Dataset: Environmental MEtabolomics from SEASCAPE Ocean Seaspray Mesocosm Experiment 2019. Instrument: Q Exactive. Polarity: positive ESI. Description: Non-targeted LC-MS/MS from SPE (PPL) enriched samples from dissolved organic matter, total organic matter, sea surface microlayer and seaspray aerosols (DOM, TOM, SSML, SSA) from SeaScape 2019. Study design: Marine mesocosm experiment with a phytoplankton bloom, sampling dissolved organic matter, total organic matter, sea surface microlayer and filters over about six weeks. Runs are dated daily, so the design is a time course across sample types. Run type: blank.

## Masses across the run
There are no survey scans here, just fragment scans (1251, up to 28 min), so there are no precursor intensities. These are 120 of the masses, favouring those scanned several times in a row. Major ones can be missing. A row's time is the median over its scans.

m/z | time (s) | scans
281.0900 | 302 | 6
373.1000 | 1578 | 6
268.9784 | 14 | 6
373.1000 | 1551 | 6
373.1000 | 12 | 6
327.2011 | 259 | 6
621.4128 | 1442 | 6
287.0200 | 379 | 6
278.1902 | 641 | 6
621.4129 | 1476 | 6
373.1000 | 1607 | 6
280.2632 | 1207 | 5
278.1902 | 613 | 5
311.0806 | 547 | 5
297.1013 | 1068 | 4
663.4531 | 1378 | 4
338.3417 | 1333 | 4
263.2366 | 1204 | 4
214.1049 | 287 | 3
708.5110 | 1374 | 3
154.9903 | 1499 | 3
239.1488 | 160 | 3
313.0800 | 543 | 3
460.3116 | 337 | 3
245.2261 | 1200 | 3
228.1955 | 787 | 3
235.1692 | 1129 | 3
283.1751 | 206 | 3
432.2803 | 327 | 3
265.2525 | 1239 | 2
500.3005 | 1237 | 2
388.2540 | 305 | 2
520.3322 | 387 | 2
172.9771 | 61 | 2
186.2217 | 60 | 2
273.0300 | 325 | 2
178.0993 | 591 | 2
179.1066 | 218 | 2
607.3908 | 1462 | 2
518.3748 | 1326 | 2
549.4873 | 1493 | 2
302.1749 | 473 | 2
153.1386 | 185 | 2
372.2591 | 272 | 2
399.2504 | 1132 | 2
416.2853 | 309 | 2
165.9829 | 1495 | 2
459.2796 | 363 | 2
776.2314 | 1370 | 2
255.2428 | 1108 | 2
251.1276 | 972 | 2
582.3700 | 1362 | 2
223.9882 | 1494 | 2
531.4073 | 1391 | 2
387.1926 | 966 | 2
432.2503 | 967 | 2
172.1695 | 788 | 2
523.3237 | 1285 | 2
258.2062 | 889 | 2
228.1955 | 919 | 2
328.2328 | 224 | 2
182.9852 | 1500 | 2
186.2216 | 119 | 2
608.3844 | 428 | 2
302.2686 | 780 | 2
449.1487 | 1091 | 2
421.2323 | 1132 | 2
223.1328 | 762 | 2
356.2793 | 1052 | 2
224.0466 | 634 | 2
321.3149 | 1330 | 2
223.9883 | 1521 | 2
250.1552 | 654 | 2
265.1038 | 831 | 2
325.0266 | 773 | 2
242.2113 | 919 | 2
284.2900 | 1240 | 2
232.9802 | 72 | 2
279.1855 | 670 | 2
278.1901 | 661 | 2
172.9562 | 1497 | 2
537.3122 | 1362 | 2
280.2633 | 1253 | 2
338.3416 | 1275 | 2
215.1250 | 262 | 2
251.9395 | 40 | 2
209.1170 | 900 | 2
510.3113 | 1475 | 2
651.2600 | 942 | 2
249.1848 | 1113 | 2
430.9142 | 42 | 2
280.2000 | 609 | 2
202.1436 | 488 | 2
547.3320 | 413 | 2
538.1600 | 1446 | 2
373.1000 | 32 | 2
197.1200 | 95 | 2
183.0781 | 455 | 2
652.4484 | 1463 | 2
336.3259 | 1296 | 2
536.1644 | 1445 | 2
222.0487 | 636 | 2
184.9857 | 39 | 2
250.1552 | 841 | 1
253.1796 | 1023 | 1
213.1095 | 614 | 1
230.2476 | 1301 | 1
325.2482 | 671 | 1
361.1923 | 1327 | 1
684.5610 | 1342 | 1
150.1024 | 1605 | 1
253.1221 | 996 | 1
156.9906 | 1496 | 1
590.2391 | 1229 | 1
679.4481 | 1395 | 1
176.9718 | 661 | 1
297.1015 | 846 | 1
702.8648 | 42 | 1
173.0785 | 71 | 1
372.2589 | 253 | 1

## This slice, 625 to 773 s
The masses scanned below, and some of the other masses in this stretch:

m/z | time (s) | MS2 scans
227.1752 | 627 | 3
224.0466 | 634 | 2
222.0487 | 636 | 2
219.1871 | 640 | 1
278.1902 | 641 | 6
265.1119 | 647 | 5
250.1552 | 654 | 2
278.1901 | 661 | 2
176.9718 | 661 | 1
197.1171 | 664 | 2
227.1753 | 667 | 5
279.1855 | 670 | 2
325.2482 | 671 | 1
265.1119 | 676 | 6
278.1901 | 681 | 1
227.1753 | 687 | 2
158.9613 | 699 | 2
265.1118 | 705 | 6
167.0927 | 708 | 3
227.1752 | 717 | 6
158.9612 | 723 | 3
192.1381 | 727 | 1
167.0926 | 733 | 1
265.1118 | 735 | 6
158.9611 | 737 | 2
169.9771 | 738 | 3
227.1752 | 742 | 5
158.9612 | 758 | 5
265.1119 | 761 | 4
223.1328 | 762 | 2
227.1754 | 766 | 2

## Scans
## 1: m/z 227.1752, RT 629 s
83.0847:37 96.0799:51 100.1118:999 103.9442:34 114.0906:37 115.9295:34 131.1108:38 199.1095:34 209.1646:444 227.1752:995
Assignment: Likely formula C12H22N2O2 ([M+H]+, ion C12H23N2O2+). (p = 0.81).
Candidates for C12H22N2O2 [M+H]+, with the chance of each:
  0.37 1,8-diazacyclotetradecane-2,7-dione, O=C1CCCCC(=O)NCCCCCCN1
  0.63 none of these
Assigned peaks:
  m/z 227.1752 precursor
  m/z 209.1646 C12H21N2O+ loss of H2O
  m/z 100.1118 C6H14N+ loss of C6H9NO2
  m/z 96.0799 C6H10N+ loss of C6H13NO2

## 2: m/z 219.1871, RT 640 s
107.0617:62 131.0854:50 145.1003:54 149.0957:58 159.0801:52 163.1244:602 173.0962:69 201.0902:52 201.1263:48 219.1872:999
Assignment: Best ion formula, uncertain: C12H28OP+. (p = 0.74).
Candidates for C12H27OP [M+H]+, with the chance of each:
  0.31 Tributylphosphine oxide, CCCCP(=O)(CCCC)CCCC
  0.03 1-[bis(2-methylpropyl)phosphoryl]-2-methylpropane, CC(C)CP(=O)(CC(C)C)CC(C)C
  0.66 none of these
Assigned peaks:
  m/z 219.1872 precursor
  m/z 163.1244 C8H20OP+ loss of C4H8
  m/z 107.0617 C4H12OP+ loss of C8H16

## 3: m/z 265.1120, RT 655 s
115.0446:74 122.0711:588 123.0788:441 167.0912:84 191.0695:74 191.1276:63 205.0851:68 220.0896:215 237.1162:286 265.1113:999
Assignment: Best ion formula, uncertain: C12H17N4OS+. (p = 0.80).
Assigned peaks:
  m/z 265.1113 precursor
  m/z 237.1162 C11H17N4S+ loss of CO
  m/z 220.0896 C11H14N3S+ loss of CH3NO
  m/z 123.0788 C6H9N3+•
  m/z 122.0711 C6H8N3+ loss of C6H9NOS

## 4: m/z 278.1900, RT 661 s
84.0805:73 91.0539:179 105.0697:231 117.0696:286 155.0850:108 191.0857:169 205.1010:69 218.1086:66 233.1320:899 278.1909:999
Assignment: Composition C20H24N+; not identified further. (p = 1.00). Likely class: Dibenzocycloheptenes.
Assigned peaks:
  m/z 278.1909 precursor
  m/z 233.1320 C18H17+ loss of C2H7N
  m/z 205.1010 C16H13+ loss of C4H11N
  m/z 191.0857 C15H11+ loss of C5H13N
  m/z 155.0850 C12H11+ loss of C8H13N
  m/z 117.0696 C9H9+ loss of C11H15N
  m/z 105.0697 C8H9+ loss of C12H15N
  m/z 91.0539 C7H7+ loss of C13H17N
  m/z 84.0805 C5H10N+ loss of C15H14

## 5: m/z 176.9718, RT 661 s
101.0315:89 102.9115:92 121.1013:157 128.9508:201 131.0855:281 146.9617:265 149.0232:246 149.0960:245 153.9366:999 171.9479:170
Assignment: Mass differences fit CH2O to 146.9617.

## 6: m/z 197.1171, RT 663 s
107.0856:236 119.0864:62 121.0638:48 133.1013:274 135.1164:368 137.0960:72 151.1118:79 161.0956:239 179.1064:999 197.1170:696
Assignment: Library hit: Loliolide; C11H16O3; [M+H]+; CC1(C)CC(O)CC2(C)OC(=O)C=C12.
Assigned peaks:
  m/z 197.1170 precursor
  m/z 179.1064 C11H15O2+ loss of H2O
  m/z 161.0956 C11H13O+ loss of 2 H2O
  m/z 151.1118 C10H15O+ loss of CH2O2
  m/z 137.0960 C9H13O+ loss of C2H4O2
  m/z 135.1164 C10H15+ loss of CH2O3
  m/z 133.1013 C10H13+ loss of CH2O2 + H2O
  m/z 121.0638 C8H9O+ loss of C3H8O2
  m/z 107.0856 C8H11+ loss of C3H6O3

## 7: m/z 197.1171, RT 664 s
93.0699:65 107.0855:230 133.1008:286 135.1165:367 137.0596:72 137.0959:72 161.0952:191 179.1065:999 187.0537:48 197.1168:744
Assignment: [M+H]+ of C11H16O3. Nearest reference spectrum Loliolide, CC1(C)CC(O)CC2(C)OC(=O)C=C12; the fit is partial, so an isomer is as likely. Class: Benzofurans.
Assigned peaks:
  m/z 197.1168 precursor
  m/z 179.1065 C11H15O2+ loss of H2O
  m/z 161.0952 C11H13O+ loss of 2 H2O
  m/z 137.0959 C9H13O+ loss of C2H4O2
  m/z 137.0596 C8H9O2+ loss of C3H8O
  m/z 135.1165 C10H15+ loss of CH2O3
  m/z 133.1008 C10H13+ loss of CH2O2 + H2O
  m/z 107.0855 C8H11+ loss of C3H6O3
  m/z 93.0699 C7H9+ loss of C4H8O3

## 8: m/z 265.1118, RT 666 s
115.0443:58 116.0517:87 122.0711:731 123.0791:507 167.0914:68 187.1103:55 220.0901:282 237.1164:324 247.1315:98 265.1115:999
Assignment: Composition C12H17N4OS+; not identified further. (p = 0.93).
Assigned peaks:
  m/z 265.1115 precursor
  m/z 237.1164 C11H17N4S+ loss of CO
  m/z 220.0901 C11H14N3S+ loss of CH3NO
  m/z 123.0791 C6H9N3+•
  m/z 122.0711 C6H8N3+ loss of C6H9NOS
  m/z 116.0517 C5H10NS+ loss of C7H7N3O

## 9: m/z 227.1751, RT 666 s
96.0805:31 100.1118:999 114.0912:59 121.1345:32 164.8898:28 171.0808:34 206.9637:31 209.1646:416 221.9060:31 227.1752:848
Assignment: Composition C12H23N2O2+; not identified further. (p = 1.00).
Assigned peaks:
  m/z 227.1752 precursor
  m/z 209.1646 C12H21N2O+ loss of H2O
  m/z 114.0912 C6H12NO+ loss of C6H11NO
  m/z 100.1118 C6H14N+ loss of C6H9NO2

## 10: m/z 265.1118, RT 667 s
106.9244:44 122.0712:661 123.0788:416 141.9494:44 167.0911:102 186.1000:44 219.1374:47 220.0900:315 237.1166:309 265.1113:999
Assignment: Composition C12H17N4OS+; not identified further. (p = 0.93).
Assigned peaks:
  m/z 265.1113 precursor
  m/z 237.1166 C11H17N4S+ loss of CO
  m/z 220.0900 C11H14N3S+ loss of CH3NO
  m/z 123.0788 C6H9N3+•
  m/z 122.0712 C6H8N3+ loss of C6H9NOS

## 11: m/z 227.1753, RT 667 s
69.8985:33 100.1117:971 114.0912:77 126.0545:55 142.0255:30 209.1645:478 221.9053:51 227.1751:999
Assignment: Best ion formula, uncertain: C12H23N2O2+. (p = 0.89).
Assigned peaks:
  m/z 227.1751 precursor
  m/z 209.1645 C12H21N2O+ loss of H2O
  m/z 126.0545 C6H8NO2+ loss of C6H15N
  m/z 114.0912 C6H12NO+ loss of C6H11NO
  m/z 100.1117 C6H14N+ loss of C6H9NO2

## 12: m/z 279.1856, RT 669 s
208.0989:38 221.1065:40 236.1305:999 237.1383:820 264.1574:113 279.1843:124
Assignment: Likely formula C19H22N2 ([M+H]+, ion C19H23N2+). (p = 0.91).
Candidates for C19H22N2 [M+H]+, with the chance of each:
  0.10 CCN(c1ccc(-c2cc3ccccc3[nH]2)cc1)C(C)C (in silico)
  0.90 none of these
Assigned peaks:
  m/z 279.1843 precursor
  m/z 237.1383 C16H17N2+ loss of C3H6
  m/z 236.1305 C16H16N2+•
  m/z 221.1065 C15H13N2+ loss of C4H10

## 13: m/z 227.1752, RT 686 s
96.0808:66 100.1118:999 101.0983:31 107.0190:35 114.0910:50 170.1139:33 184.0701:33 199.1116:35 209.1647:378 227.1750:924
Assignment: Likely formula C12H22N2O2 ([M+H]+, ion C12H23N2O2+). (p = 0.81).
Candidates for C12H22N2O2 [M+H]+, with the chance of each:
  0.37 1,8-diazacyclotetradecane-2,7-dione, O=C1CCCCC(=O)NCCCCCCN1
  0.63 none of these
Assigned peaks:
  m/z 227.1750 precursor
  m/z 209.1647 C12H21N2O+ loss of H2O
  m/z 114.0910 C6H12NO+ loss of C6H11NO
  m/z 100.1118 C6H14N+ loss of C6H9NO2
  m/z 96.0808 C6H10N+ loss of C6H13NO2

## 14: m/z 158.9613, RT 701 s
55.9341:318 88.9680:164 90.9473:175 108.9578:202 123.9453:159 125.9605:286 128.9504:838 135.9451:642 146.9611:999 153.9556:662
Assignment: Likely salt cluster ion. (p = 0.80)

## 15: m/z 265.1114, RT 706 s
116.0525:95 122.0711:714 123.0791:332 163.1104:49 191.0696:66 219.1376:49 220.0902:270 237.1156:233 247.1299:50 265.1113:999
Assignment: Best ion formula, uncertain: C12H17N4OS+. (p = 0.80).
Assigned peaks:
  m/z 265.1113 precursor
  m/z 237.1156 C11H17N4S+ loss of CO
  m/z 220.0902 C11H14N3S+ loss of CH3NO
  m/z 123.0791 C6H9N3+•
  m/z 122.0711 C6H8N3+ loss of C6H9NOS
  m/z 116.0525 C5H10NS+ loss of C7H7N3O

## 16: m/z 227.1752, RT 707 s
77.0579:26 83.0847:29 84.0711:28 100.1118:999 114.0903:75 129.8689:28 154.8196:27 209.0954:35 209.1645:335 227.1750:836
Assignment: Likely formula C12H22N2O2 ([M+H]+, ion C12H23N2O2+). (p = 0.82).
Assigned peaks:
  m/z 227.1750 precursor
  m/z 209.1645 C12H21N2O+ loss of H2O
  m/z 114.0903 C6H12NO+ loss of C6H11NO
  m/z 100.1118 C6H14N+ loss of C6H9NO2

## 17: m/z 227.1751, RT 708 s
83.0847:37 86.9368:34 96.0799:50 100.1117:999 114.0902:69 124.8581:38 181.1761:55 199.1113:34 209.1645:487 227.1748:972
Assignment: Likely formula C12H22N2O2 ([M+H]+, ion C12H23N2O2+). (p = 0.82).
Candidates for C12H22N2O2 [M+H]+, with the chance of each:
  0.37 1,8-diazacyclotetradecane-2,7-dione, O=C1CCCCC(=O)NCCCCCCN1
  0.63 none of these
Assigned peaks:
  m/z 227.1748 precursor
  m/z 209.1645 C12H21N2O+ loss of H2O
  m/z 114.0902 C6H12NO+ loss of C6H11NO
  m/z 100.1117 C6H14N+ loss of C6H9NO2
  m/z 96.0799 C6H10N+ loss of C6H13NO2

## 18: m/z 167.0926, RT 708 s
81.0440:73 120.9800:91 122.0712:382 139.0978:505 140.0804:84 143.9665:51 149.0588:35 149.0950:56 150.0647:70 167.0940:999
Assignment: Mass differences fit CO to 139.0978, CH3NO to 122.0712. Formula candidates: C7H11N4O+, score 0.72. Assuming C7H11N4O+: assigned ions: 139.0978 C6H11N4+, 122.0712 C6H8N3+, 81.0440 C4H5N2+.

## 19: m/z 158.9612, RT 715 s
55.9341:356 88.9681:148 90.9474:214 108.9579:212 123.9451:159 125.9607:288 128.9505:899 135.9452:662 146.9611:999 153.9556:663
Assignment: Likely inorganic or metal-containing ion. (p = 0.80)

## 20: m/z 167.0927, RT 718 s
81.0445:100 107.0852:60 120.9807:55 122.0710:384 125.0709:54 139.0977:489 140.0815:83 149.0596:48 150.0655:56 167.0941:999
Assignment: Mass differences fit NH3 to 150.0655, HCN to 140.0815, CO to 139.0977, CH3NO to 122.0710. Formula candidates: C7H11N4O+, score 0.93. Assuming C7H11N4O+: fragments: 150.0655 C7H8N3O+, 140.0815 C6H10N3O+, 139.0977 C6H11N4+, 125.0709 C6H9N2O+, 122.0710 C6H8N3+, 81.0445 C4H5N2+.

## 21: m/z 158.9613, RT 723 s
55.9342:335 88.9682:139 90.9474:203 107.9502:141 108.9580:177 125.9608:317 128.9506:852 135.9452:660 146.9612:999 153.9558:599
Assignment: Likely salt cluster ion. (p = 0.80)

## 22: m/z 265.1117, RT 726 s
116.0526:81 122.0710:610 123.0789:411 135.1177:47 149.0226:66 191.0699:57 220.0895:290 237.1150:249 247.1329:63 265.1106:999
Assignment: Best ion formula, uncertain: C12H17N4OS+. The call may need more than this one scan. (p = 0.73).
Assigned peaks:
  m/z 265.1106 precursor
  m/z 220.0895 C11H14N3S+ loss of CH3NO
  m/z 123.0789 C6H9N3+•
  m/z 122.0710 C6H8N3+ loss of C6H9NOS
  m/z 116.0526 C5H10NS+ loss of C7H7N3O

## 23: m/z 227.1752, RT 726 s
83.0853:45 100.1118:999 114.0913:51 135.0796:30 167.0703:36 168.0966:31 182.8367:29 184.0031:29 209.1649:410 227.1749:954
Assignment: Likely formula C12H22N2O2 ([M+H]+, ion C12H23N2O2+). (p = 0.82).
Candidates for C12H22N2O2 [M+H]+, with the chance of each:
  0.37 1,8-diazacyclotetradecane-2,7-dione, O=C1CCCCC(=O)NCCCCCCN1
  0.63 none of these
Assigned peaks:
  m/z 227.1749 precursor
  m/z 209.1649 C12H21N2O+ loss of H2O
  m/z 114.0913 C6H12NO+ loss of C6H11NO
  m/z 100.1118 C6H14N+ loss of C6H9NO2
  m/z 83.0853 C6H11+ loss of C6H12N2O2

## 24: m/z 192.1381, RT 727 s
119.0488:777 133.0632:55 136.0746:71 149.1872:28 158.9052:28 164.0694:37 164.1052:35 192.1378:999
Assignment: Composition C12H18NO+; not identified further. (p = 0.98). Likely class: Benzene and substituted derivatives. This scan alone may not settle the call.
Assigned peaks:
  m/z 192.1378 precursor
  m/z 136.0746 C8H10NO+ loss of C4H8
  m/z 119.0488 C8H7O+ loss of C4H11N

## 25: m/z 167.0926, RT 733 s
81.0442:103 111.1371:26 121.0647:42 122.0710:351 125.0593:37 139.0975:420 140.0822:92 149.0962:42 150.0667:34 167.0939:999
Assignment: Mass differences fit HCN to 140.0822, CO to 139.0975, CH3NO to 122.0710. Formula candidates: C7H11N4O+, score 0.78. Assuming C7H11N4O+: assigned product ions: 150.0667 C7H8N3O+, 140.0822 C6H10N3O+, 139.0975 C6H11N4+, 122.0710 C6H8N3+, 81.0442 C4H5N2+.

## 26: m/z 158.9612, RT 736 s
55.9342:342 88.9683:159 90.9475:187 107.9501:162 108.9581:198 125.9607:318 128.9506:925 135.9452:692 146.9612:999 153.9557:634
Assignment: Likely inorganic or metal-containing ion. (p = 0.80)

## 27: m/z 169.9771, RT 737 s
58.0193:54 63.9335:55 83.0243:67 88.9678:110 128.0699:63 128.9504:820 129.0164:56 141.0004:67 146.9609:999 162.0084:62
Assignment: Likely inorganic or metal-containing ion. (p = 0.80)

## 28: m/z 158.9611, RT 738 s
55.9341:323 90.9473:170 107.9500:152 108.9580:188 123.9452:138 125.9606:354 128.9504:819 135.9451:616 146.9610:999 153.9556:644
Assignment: Likely inorganic or metal-containing ion. (p = 0.80)

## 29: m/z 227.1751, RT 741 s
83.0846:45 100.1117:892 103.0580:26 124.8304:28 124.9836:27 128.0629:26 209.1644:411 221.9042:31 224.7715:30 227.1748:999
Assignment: Likely formula C12H22N2O2 ([M+H]+, ion C12H23N2O2+). (p = 0.83).
Candidates for C12H22N2O2 [M+H]+, with the chance of each:
  0.37 1,8-diazacyclotetradecane-2,7-dione, O=C1CCCCC(=O)NCCCCCCN1
  0.63 none of these
Assigned peaks:
  m/z 227.1748 precursor
  m/z 209.1644 C12H21N2O+ loss of H2O
  m/z 100.1117 C6H14N+ loss of C6H9NO2
  m/z 83.0846 C6H11+ loss of C6H12N2O2

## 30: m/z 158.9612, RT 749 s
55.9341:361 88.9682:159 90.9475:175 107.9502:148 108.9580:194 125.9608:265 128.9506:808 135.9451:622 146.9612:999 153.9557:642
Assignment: Likely inorganic or metal-containing ion. (p = 0.80)

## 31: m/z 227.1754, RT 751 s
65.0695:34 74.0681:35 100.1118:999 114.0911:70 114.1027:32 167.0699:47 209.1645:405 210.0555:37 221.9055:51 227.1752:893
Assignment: Likely formula C12H22N2O2 ([M+H]+, ion C12H23N2O2+). (p = 0.81).
Assigned peaks:
  m/z 227.1752 precursor
  m/z 209.1645 C12H21N2O+ loss of H2O
  m/z 114.0911 C6H12NO+ loss of C6H11NO
  m/z 100.1118 C6H14N+ loss of C6H9NO2

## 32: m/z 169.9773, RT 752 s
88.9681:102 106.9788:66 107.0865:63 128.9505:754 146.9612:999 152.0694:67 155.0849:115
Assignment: Likely inorganic or metal-containing ion. (p = 0.80)

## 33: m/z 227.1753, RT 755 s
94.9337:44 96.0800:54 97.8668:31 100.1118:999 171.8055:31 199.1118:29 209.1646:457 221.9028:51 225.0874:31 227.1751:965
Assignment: Likely formula C12H22N2O2 ([M+H]+, ion C12H23N2O2+). (p = 0.82).
Candidates for C12H22N2O2 [M+H]+, with the chance of each:
  0.37 1,8-diazacyclotetradecane-2,7-dione, O=C1CCCCC(=O)NCCCCCCN1
  0.63 none of these
Assigned peaks:
  m/z 227.1751 precursor
  m/z 209.1646 C12H21N2O+ loss of H2O
  m/z 100.1118 C6H14N+ loss of C6H9NO2
  m/z 96.0800 C6H10N+ loss of C6H13NO2

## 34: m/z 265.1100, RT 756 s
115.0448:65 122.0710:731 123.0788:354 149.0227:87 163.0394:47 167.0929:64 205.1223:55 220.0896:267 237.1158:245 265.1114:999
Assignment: Mass differences fit CO to 237.1158. By mass alone: 167.0929 C7H11N4O+, 122.0710 C6H8N3+.

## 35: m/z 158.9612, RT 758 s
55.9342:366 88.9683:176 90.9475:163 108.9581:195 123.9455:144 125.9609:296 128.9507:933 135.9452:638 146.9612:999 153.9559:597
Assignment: Likely inorganic or metal-containing ion. (p = 0.80)

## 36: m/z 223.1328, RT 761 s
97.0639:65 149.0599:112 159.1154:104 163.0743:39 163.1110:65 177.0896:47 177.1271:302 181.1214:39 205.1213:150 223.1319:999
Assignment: Likely formula C13H18O3 ([M+H]+, ion C13H19O3+). (p = 0.82).
Candidates for C13H18O3 [M+H]+, with the chance of each:
  0.22 3-Hydroxyibuprofen, CC(CO)Cc1ccc(C(C)C(=O)O)cc1
  0.05 CC1(C)CCCC2(C)C(=O)OC(=O)C3CC312
  0.03 CC1=C2CC(C(=O)O)CCC(C)C2CC1=O
  0.70 none of these
Assigned peaks:
  m/z 223.1319 precursor
  m/z 205.1213 C13H17O2+ loss of H2O
  m/z 181.1214 C11H17O2+ loss of C2H2O
  m/z 177.1271 C12H17O+ loss of CH2O2
  m/z 163.1110 C11H15O+ loss of C2H4O2
  m/z 163.0743 C10H11O2+ loss of C3H8O
  m/z 149.0599 C9H9O2+ loss of C4H10O
  m/z 97.0639 C6H9O+ loss of C7H10O2

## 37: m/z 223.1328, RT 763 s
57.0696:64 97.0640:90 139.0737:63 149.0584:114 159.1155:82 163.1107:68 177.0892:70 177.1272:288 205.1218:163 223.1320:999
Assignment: Composition C13H19O3+; not identified further. (p = 0.99).
Assigned peaks:
  m/z 223.1320 precursor
  m/z 205.1218 C13H17O2+ loss of H2O
  m/z 177.1272 C12H17O+ loss of CH2O2
  m/z 163.1107 C11H15O+ loss of C2H4O2
  m/z 159.1155 C12H15+ loss of CH2O2 + H2O
  m/z 97.0640 C6H9O+ loss of C7H10O2
  m/z 57.0696 C4H9+ loss of C9H10O3

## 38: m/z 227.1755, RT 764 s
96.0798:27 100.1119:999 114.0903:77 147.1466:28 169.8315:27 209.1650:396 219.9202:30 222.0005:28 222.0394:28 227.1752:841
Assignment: Likely formula C12H22N2O2 ([M+H]+, ion C12H23N2O2+). (p = 0.82).
Assigned peaks:
  m/z 227.1752 precursor
  m/z 209.1650 C12H21N2O+ loss of H2O
  m/z 114.0903 C6H12NO+ loss of C6H11NO
  m/z 100.1119 C6H14N+ loss of C6H9NO2

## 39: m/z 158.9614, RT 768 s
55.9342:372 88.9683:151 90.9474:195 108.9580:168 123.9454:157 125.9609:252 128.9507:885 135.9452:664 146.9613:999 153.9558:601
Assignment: Likely salt cluster ion. (p = 0.80)

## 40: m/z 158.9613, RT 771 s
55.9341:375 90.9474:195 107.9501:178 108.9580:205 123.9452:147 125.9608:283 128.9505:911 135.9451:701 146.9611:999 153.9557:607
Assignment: Likely salt cluster ion. (p = 0.80)

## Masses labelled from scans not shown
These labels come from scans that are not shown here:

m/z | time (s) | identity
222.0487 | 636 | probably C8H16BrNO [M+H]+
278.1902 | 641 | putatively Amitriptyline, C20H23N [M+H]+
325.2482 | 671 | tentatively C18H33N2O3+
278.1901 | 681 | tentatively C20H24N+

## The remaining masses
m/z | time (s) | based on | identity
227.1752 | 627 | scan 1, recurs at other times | probably C12H22N2O2 [M+H]+ (perhaps background, or a peak's tail)
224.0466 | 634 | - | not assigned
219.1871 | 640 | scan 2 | tentatively C12H28OP+
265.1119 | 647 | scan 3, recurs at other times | tentatively C12H17N4OS+ (perhaps background, or a peak's tail)
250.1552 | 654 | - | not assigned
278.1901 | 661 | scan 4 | C20H24N+
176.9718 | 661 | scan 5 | not assigned
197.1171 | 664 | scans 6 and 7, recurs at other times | putatively Loliolide, C11H16O3 [M+H]+ (perhaps background, or a peak's tail)
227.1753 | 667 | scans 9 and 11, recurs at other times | C12H23N2O2+ (perhaps background, or a peak's tail)
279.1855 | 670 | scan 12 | probably C19H22N2 [M+H]+
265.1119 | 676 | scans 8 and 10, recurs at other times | C12H17N4OS+ (perhaps background, or a peak's tail)
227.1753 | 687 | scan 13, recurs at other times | probably C12H22N2O2 [M+H]+ (perhaps background, or a peak's tail)
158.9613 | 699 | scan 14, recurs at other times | probably a salt cluster ion (perhaps background, or a peak's tail)
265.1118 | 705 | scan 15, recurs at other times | tentatively C12H17N4OS+ (perhaps background, or a peak's tail)
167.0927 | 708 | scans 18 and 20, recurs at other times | not assigned (perhaps background, or a peak's tail)
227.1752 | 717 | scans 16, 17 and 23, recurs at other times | probably C12H22N2O2 [M+H]+ (perhaps background, or a peak's tail)
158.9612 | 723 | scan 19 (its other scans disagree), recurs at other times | probably an inorganic or metal-containing ion (perhaps background, or a peak's tail)
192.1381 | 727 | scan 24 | probably C12H18NO+
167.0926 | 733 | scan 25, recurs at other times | not assigned (perhaps background, or a peak's tail)
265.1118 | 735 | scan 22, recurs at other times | tentatively C12H17N4OS+ (perhaps background, or a peak's tail)
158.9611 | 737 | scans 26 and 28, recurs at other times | probably an inorganic or metal-containing ion (perhaps background, or a peak's tail)
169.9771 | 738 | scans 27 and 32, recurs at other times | probably an inorganic or metal-containing ion (perhaps background, or a peak's tail)
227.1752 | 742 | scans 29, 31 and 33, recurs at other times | probably C12H22N2O2 [M+H]+ (perhaps background, or a peak's tail)
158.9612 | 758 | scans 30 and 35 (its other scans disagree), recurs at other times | probably an inorganic or metal-containing ion (perhaps background, or a peak's tail)
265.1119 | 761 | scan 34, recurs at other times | not assigned (perhaps background, or a peak's tail)
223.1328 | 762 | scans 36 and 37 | probably C13H18O3 [M+H]+
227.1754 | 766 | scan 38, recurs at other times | probably C12H22N2O2 [M+H]+ (perhaps background, or a peak's tail)